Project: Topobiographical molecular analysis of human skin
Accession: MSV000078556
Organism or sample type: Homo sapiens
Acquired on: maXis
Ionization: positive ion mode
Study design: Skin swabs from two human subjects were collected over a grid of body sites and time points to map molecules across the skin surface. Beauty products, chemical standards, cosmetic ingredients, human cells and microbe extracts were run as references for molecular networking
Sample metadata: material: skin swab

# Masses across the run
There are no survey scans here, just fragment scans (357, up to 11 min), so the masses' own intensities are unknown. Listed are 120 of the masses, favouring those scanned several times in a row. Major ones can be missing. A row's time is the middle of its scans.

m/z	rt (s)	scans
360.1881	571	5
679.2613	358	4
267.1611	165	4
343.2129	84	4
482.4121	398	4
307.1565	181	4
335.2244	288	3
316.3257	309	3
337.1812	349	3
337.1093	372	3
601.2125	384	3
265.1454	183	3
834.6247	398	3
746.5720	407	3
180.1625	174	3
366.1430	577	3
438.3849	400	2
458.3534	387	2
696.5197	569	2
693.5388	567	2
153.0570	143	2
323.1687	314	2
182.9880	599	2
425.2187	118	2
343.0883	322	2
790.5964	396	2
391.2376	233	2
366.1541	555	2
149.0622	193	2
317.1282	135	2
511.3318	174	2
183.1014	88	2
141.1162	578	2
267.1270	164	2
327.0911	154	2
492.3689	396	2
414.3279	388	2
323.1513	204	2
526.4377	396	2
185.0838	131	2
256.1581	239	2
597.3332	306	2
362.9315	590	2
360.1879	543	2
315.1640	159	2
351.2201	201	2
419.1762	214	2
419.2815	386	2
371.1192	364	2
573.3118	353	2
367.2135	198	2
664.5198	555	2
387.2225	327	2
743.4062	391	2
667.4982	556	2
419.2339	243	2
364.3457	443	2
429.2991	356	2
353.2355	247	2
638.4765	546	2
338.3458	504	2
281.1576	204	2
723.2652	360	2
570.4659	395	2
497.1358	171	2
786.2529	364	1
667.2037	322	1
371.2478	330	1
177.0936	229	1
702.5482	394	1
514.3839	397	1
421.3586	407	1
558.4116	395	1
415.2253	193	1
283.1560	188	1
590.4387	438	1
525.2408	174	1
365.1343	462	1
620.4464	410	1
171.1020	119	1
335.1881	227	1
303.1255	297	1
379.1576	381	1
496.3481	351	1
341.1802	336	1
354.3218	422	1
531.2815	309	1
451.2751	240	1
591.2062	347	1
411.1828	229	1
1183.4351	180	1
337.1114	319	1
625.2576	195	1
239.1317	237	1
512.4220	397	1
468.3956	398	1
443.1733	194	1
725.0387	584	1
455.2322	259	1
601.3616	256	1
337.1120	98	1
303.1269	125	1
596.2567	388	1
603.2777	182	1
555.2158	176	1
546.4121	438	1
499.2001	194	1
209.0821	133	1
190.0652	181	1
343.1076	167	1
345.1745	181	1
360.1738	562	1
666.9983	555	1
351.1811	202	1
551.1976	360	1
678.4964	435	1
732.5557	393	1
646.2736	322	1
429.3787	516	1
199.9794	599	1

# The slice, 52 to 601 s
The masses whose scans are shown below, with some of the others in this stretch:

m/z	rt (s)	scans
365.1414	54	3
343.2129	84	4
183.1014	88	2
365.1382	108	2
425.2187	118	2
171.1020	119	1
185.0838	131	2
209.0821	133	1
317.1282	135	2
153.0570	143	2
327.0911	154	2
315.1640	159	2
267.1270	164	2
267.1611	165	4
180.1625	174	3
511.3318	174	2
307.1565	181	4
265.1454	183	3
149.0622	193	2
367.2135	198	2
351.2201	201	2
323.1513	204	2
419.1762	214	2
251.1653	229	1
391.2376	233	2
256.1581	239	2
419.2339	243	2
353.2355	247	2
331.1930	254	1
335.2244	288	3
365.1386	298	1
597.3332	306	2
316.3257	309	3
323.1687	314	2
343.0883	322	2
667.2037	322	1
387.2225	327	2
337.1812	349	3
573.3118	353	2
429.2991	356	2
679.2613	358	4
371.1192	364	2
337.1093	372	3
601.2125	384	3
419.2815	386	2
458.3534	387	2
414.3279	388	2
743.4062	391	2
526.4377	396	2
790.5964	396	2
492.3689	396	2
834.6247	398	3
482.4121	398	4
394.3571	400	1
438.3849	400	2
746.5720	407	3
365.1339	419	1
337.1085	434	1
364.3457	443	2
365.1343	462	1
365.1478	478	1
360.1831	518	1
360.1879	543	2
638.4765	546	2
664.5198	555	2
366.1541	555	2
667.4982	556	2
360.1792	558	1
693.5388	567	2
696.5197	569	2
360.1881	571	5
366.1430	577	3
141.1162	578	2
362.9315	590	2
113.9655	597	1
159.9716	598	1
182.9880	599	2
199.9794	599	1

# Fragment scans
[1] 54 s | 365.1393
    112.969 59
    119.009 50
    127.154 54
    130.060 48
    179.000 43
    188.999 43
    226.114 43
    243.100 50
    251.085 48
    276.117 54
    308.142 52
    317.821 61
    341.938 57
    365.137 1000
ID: Ion formula probably C20H22NaO5+. Another ion of the same compound would help confirm this.

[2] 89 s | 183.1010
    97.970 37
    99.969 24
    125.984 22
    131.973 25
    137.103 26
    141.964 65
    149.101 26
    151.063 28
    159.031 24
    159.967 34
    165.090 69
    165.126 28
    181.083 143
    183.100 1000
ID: Ion formula probably C10H15O3+. This scan alone may not settle the call.

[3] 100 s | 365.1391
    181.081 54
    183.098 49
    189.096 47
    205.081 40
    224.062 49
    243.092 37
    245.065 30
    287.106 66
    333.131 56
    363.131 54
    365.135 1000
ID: Ion formula probably C20H22NaO5+. Another ion of the same compound would help confirm this. Estimated probability 0.71.
Annotated peaks: 205.081 C10H14NaO3+ | 183.098 C8H16NaO3+ | 181.081 C8H14NaO3+

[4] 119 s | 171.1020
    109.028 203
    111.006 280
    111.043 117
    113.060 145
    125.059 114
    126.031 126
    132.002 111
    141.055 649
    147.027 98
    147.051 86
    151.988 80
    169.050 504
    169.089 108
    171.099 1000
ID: Ion formula probably C9H15O3+. This scan alone may not settle the call.

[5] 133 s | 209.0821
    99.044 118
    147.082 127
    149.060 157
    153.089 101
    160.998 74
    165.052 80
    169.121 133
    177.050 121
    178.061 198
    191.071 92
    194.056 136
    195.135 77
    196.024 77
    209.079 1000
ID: Ion formula probably C11H13O4+. Possibly formed in the source.

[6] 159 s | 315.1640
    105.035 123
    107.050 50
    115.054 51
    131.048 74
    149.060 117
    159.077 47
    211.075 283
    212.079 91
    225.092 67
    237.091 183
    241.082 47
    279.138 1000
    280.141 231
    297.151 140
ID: Likely metal adduct ion. Estimated probability 0.55.

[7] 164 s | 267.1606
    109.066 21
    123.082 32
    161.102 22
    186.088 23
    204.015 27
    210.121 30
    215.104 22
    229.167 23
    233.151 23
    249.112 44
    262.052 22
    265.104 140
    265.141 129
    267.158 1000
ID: Ion formula probably C15H23O4+. This scan alone may not settle the call.

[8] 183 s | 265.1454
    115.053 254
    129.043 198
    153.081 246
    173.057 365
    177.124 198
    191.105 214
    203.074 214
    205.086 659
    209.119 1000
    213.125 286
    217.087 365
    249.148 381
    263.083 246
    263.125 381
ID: Ion formula probably C15H21O4+. This scan alone may not settle the call.

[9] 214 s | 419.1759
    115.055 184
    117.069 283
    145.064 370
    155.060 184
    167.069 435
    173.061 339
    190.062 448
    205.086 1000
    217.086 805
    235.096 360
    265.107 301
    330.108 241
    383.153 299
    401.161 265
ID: Likely metal adduct ion. Estimated probability 0.55.

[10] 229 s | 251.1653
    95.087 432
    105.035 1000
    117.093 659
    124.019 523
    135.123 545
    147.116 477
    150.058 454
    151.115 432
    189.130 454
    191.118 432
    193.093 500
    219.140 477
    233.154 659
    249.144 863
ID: Ion formula probably C15H23O3+. This scan alone may not settle the call.

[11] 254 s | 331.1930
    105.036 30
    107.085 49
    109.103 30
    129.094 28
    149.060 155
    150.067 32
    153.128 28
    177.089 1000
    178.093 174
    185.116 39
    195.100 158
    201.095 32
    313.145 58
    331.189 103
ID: Ion formula probably C20H27O4+. Estimated probability 0.55.
Annotated peaks: 331.189 precursor | 195.100 C11H15O3+ | 177.089 C11H13O2+ | 149.060 C9H9O2+ | 107.085 C8H11+

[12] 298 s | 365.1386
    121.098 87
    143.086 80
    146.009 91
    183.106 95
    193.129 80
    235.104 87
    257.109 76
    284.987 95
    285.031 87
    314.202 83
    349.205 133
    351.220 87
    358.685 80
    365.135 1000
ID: Ion formula probably C20H22NaO5+. Another ion of the same compound would help confirm this.

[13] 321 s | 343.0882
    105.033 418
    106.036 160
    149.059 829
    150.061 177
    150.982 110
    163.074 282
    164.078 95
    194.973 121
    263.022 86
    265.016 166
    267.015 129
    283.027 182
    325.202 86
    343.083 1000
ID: Probably not a sample metabolite as such: calcium adduct ion, CaC14H23O5S+. Estimated probability 0.53.

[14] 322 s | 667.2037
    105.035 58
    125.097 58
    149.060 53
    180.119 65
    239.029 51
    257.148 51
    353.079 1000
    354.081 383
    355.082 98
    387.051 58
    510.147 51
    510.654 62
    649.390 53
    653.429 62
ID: Ion formula probably C32H36NaO14+. This scan alone may not settle the call. Estimated probability 0.79.
Annotated peaks: 257.148 C15H22NaO2+ | 239.029 C12H8NaO4+ | 149.060 C9H9O2+ | 125.097 C8H13O+

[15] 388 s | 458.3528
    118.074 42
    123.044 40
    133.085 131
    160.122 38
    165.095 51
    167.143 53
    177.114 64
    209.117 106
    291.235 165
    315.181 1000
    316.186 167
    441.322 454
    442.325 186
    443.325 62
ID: [M+NH4]+ of C25H44O6; a weak lead is CCCCCCC(C)(C)c1ccc(OCCOCCOCCOCCOCCO)cc1 or something close to it. Estimated probability 0.51. Likely class: Benzene and substituted derivatives.
Ranked candidates for C25H44O6 [M+NH4]+: CCCCCCC(C)(C)c1ccc(OCCOCCOCCOCCOCCO)cc1: 42% | CCCCCCCCCc1ccc(OCCOCCOCCOCCOCCO)cc1: 6% | CCCCCC(C)(CC)c1ccc(OCCOCCOCCOCCOCCO)cc1: 4% | not listed: 48%
Annotated peaks: 441.322 C25H45O6+ loss of NH3 | 315.181 C16H27O6+ | 209.117 C12H17O3+ | 167.143 C11H19O+ | 123.044 C7H7O2+

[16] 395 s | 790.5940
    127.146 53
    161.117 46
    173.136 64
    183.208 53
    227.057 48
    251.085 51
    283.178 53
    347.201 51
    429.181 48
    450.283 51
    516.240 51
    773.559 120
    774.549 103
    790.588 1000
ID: Ion formula probably C39H84NO14+. This scan alone may not settle the call. Estimated probability 0.69.
Annotated peaks: 790.588 precursor | 774.549 C38H80NO14+ loss of CH4 | 773.559 C39H81O14+ loss of NH3 | 183.208 C13H27+ | 161.117 C8H17O3+ | 127.146 C9H19+

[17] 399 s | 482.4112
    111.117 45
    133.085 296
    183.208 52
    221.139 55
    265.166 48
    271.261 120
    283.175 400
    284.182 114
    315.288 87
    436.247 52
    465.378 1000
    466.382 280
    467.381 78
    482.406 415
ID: Ion C25H56NO7+, likely [M+NH4]+ of C25H52O7; structure open. Estimated probability 0.85. Likely class: Organooxygen compounds.
Ranked candidates for C25H52O7 [M+NH4]+: CCCCCCCCCCCCCOCCOCCOCCOCCOCCOCCO: 33% | CC(C)CCCCCCCCCCOCCOCCOCCOCCOCCOCCO: 15% | not listed: 52%
Annotated peaks: 482.406 precursor | 465.378 C25H53O7+ loss of NH3 | 283.175 C12H27O7+ | 183.208 C13H27+ | 111.117 C8H15+

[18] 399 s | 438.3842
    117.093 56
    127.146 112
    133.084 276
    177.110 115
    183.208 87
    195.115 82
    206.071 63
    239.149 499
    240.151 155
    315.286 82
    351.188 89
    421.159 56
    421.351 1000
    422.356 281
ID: Ion C23H52NO6+, likely [M+NH4]+ of C23H48O6; structure open. Estimated probability 0.75. Likely class: Organooxygen compounds.
Ranked candidates for C23H48O6 [M+NH4]+: 2-[2-[2-[2-(2-tridecoxyethoxy)ethoxy]ethoxy]ethoxy]ethanol, CCCCCCCCCCCCCOCCOCCOCCOCCOCCO: 14% | CC(C)CCCCCCCCCCOCCOCCOCCOCCOCCO: 4% | not listed: 82%
Annotated peaks: 421.351 C23H49O6+ loss of NH3 | 239.149 C10H23O6+ | 183.208 C13H27+ | 127.146 C9H19+

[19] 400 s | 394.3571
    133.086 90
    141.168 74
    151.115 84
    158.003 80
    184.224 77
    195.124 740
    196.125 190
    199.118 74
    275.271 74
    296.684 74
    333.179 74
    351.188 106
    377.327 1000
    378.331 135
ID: Ion C21H48NO5+, likely [M+NH4]+ of C21H44O5; structure open.

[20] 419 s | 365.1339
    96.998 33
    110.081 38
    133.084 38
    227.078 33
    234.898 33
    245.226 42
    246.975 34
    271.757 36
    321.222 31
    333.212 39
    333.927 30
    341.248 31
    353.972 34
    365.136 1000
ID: Ion formula probably C20H22NaO5+. Another ion of the same compound would help confirm this.

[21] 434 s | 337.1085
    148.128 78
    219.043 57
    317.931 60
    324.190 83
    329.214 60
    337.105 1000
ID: Ion formula probably C20H17O5+. Possibly formed in the source.

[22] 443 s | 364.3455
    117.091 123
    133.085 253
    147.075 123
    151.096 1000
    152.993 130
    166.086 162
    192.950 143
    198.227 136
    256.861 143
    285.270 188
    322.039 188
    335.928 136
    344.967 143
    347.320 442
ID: The ion is C20H46NO4+. This scan alone may not settle the call.

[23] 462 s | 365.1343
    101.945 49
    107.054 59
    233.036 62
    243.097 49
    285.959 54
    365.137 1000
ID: Ion formula probably C20H22NaO5+. Another ion of the same compound would help confirm this.

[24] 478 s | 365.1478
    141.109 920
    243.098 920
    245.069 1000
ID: Likely diaziquone, CCOC(=O)NC1=C(N2CC2)C(=O)C(NC(=O)OCC)=C(N2CC2)C1=O (C16H20N4O6, [M+H]+). Estimated probability 0.71.
Ranked candidates for C16H20N4O6 [M+H]+: diaziquone, CCOC(=O)NC1=C(N2CC2)C(=O)C(NC(=O)OCC)=C(N2CC2)C1=O: 71% | not listed: 29%

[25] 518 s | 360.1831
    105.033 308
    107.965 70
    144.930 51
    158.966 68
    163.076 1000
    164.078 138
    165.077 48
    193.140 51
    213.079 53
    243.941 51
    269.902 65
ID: [M+NH4]+ of C20H22O5; probably Di(propylene glycol) dibenzoate, CC(COCC(C)OC(=O)c1ccccc1)OC(=O)c1ccccc1 or a near isomer. Estimated probability 0.81. Likely class: Benzene and substituted derivatives.
Ranked candidates for C20H22O5 [M+NH4]+: Di(propylene glycol) dibenzoate, CC(COCC(C)OC(=O)c1ccccc1)OC(=O)c1ccccc1: 33% | 2-(2-benzoyloxypropoxy)propyl benzoate, CC(COC(=O)c1ccccc1)OCC(C)OC(=O)c1ccccc1: 14% | 2-(1-benzoyloxypropan-2-yloxy)propyl benzoate, CC(COC(=O)c1ccccc1)OC(C)COC(=O)c1ccccc1: 6% | 3-(3-benzoyloxypropoxy)propyl benzoate, O=C(OCCCOCCCOC(=O)c1ccccc1)c1ccccc1: 4% | not listed: 43%
Annotated peaks: 165.077 C6H13O5+ | 163.076 C10H11O2+ | 105.033 C7H5O+

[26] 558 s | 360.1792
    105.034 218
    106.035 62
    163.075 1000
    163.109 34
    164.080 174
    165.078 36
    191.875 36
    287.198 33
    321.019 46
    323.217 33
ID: [M+NH4]+ of C20H22O5; probably Di(propylene glycol) dibenzoate, CC(COCC(C)OC(=O)c1ccccc1)OC(=O)c1ccccc1 or a near isomer. Estimated probability 0.82. Likely class: Benzene and substituted derivatives.
Ranked candidates for C20H22O5 [M+NH4]+: Di(propylene glycol) dibenzoate, CC(COCC(C)OC(=O)c1ccccc1)OC(=O)c1ccccc1: 34% | 2-(2-benzoyloxypropoxy)propyl benzoate, CC(COC(=O)c1ccccc1)OCC(C)OC(=O)c1ccccc1: 14% | 2-(1-benzoyloxypropan-2-yloxy)propyl benzoate, CC(COC(=O)c1ccccc1)OC(C)COC(=O)c1ccccc1: 6% | 3-(3-benzoyloxypropoxy)propyl benzoate, O=C(OCCCOCCCOC(=O)c1ccccc1)c1ccccc1: 4% | not listed: 42%
Annotated peaks: 163.075 C10H11O2+ | 105.034 C7H5O+

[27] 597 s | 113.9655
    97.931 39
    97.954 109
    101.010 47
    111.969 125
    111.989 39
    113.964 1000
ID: Likely inorganic or metal-containing ion. Estimated probability 0.80.

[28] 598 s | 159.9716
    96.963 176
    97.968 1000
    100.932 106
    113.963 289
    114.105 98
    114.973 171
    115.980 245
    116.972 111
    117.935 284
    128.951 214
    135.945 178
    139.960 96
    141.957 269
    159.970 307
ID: Likely inorganic or metal-containing ion. Estimated probability 0.80.

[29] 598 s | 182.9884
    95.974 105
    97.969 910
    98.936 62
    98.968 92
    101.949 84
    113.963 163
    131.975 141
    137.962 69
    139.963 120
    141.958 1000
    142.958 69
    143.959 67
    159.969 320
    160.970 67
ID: Likely inorganic or metal-containing ion. Estimated probability 0.80.

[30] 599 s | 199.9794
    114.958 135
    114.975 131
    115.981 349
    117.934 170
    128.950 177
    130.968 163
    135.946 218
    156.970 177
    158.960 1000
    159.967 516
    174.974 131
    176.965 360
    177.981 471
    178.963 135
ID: Likely inorganic or metal-containing ion. Estimated probability 0.80.

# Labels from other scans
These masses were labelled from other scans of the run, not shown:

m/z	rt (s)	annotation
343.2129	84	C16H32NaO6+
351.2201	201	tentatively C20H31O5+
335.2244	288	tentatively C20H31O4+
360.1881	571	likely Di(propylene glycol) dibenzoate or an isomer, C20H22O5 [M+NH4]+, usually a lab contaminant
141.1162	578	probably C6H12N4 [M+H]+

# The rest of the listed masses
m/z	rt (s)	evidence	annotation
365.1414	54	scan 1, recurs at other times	tentatively C20H22NaO5+ (perhaps background, or a peak's tail)
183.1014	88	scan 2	tentatively C10H15O3+
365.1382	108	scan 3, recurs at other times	tentatively C20H22NaO5+ (perhaps background, or a peak's tail)
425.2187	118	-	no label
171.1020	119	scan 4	tentatively C9H15O3+
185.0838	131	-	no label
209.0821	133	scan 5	tentatively C11H13O4+
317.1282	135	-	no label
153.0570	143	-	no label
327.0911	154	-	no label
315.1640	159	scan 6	probably a metal adduct ion
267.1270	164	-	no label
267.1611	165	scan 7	tentatively C15H23O4+
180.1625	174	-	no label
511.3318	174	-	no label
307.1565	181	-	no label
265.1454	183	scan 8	tentatively C15H21O4+
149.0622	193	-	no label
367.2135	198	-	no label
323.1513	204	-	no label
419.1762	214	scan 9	probably a metal adduct ion
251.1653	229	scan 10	tentatively C15H23O3+
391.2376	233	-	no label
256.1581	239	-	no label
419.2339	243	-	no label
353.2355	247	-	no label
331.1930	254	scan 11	tentatively C20H27O4+
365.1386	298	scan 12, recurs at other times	tentatively C20H22NaO5+ (perhaps background, or a peak's tail)
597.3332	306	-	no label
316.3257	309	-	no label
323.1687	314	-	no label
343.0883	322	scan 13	probably a calcium adduct ion
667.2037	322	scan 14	tentatively C32H36NaO14+
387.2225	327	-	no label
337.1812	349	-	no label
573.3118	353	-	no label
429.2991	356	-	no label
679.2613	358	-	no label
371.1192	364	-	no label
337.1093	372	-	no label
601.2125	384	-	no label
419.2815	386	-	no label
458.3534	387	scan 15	tentatively CCCCCCC(C)(C)c1ccc(OCCOCCOCCOCCOCCO)cc1 or an isomer, C25H44O6 [M+NH4]+, usually a lab contaminant
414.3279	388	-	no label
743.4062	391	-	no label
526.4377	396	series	probably a PEG-type polymer or detergent, in a series with steps of C2H4O
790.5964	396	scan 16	tentatively C39H84NO14+
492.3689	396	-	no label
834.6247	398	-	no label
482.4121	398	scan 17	probably C25H52O7 [M+NH4]+, in a PEG-type series, so probably a contaminant
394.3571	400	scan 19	probably C21H44O5 [M+NH4]+, in a PEG-type series, so probably a contaminant
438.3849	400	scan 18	probably C23H48O6 [M+NH4]+, in a PEG-type series, so probably a contaminant
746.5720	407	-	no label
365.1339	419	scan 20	tentatively C20H22NaO5+
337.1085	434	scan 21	tentatively C20H17O5+
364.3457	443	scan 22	probably C20H46NO4+
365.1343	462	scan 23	tentatively C20H22NaO5+
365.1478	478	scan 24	likely diaziquone, C16H20N4O6 [M+H]+
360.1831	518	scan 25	likely Di(propylene glycol) dibenzoate or an isomer, C20H22O5 [M+NH4]+, usually a lab contaminant
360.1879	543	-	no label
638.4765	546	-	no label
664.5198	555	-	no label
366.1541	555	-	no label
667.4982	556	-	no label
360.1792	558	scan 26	likely Di(propylene glycol) dibenzoate or an isomer, C20H22O5 [M+NH4]+, usually a lab contaminant
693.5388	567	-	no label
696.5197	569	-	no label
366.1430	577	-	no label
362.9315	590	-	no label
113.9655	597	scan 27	probably an inorganic or metal-containing ion
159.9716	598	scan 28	probably an inorganic or metal-containing ion
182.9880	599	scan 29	probably an inorganic or metal-containing ion
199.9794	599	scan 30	probably an inorganic or metal-containing ion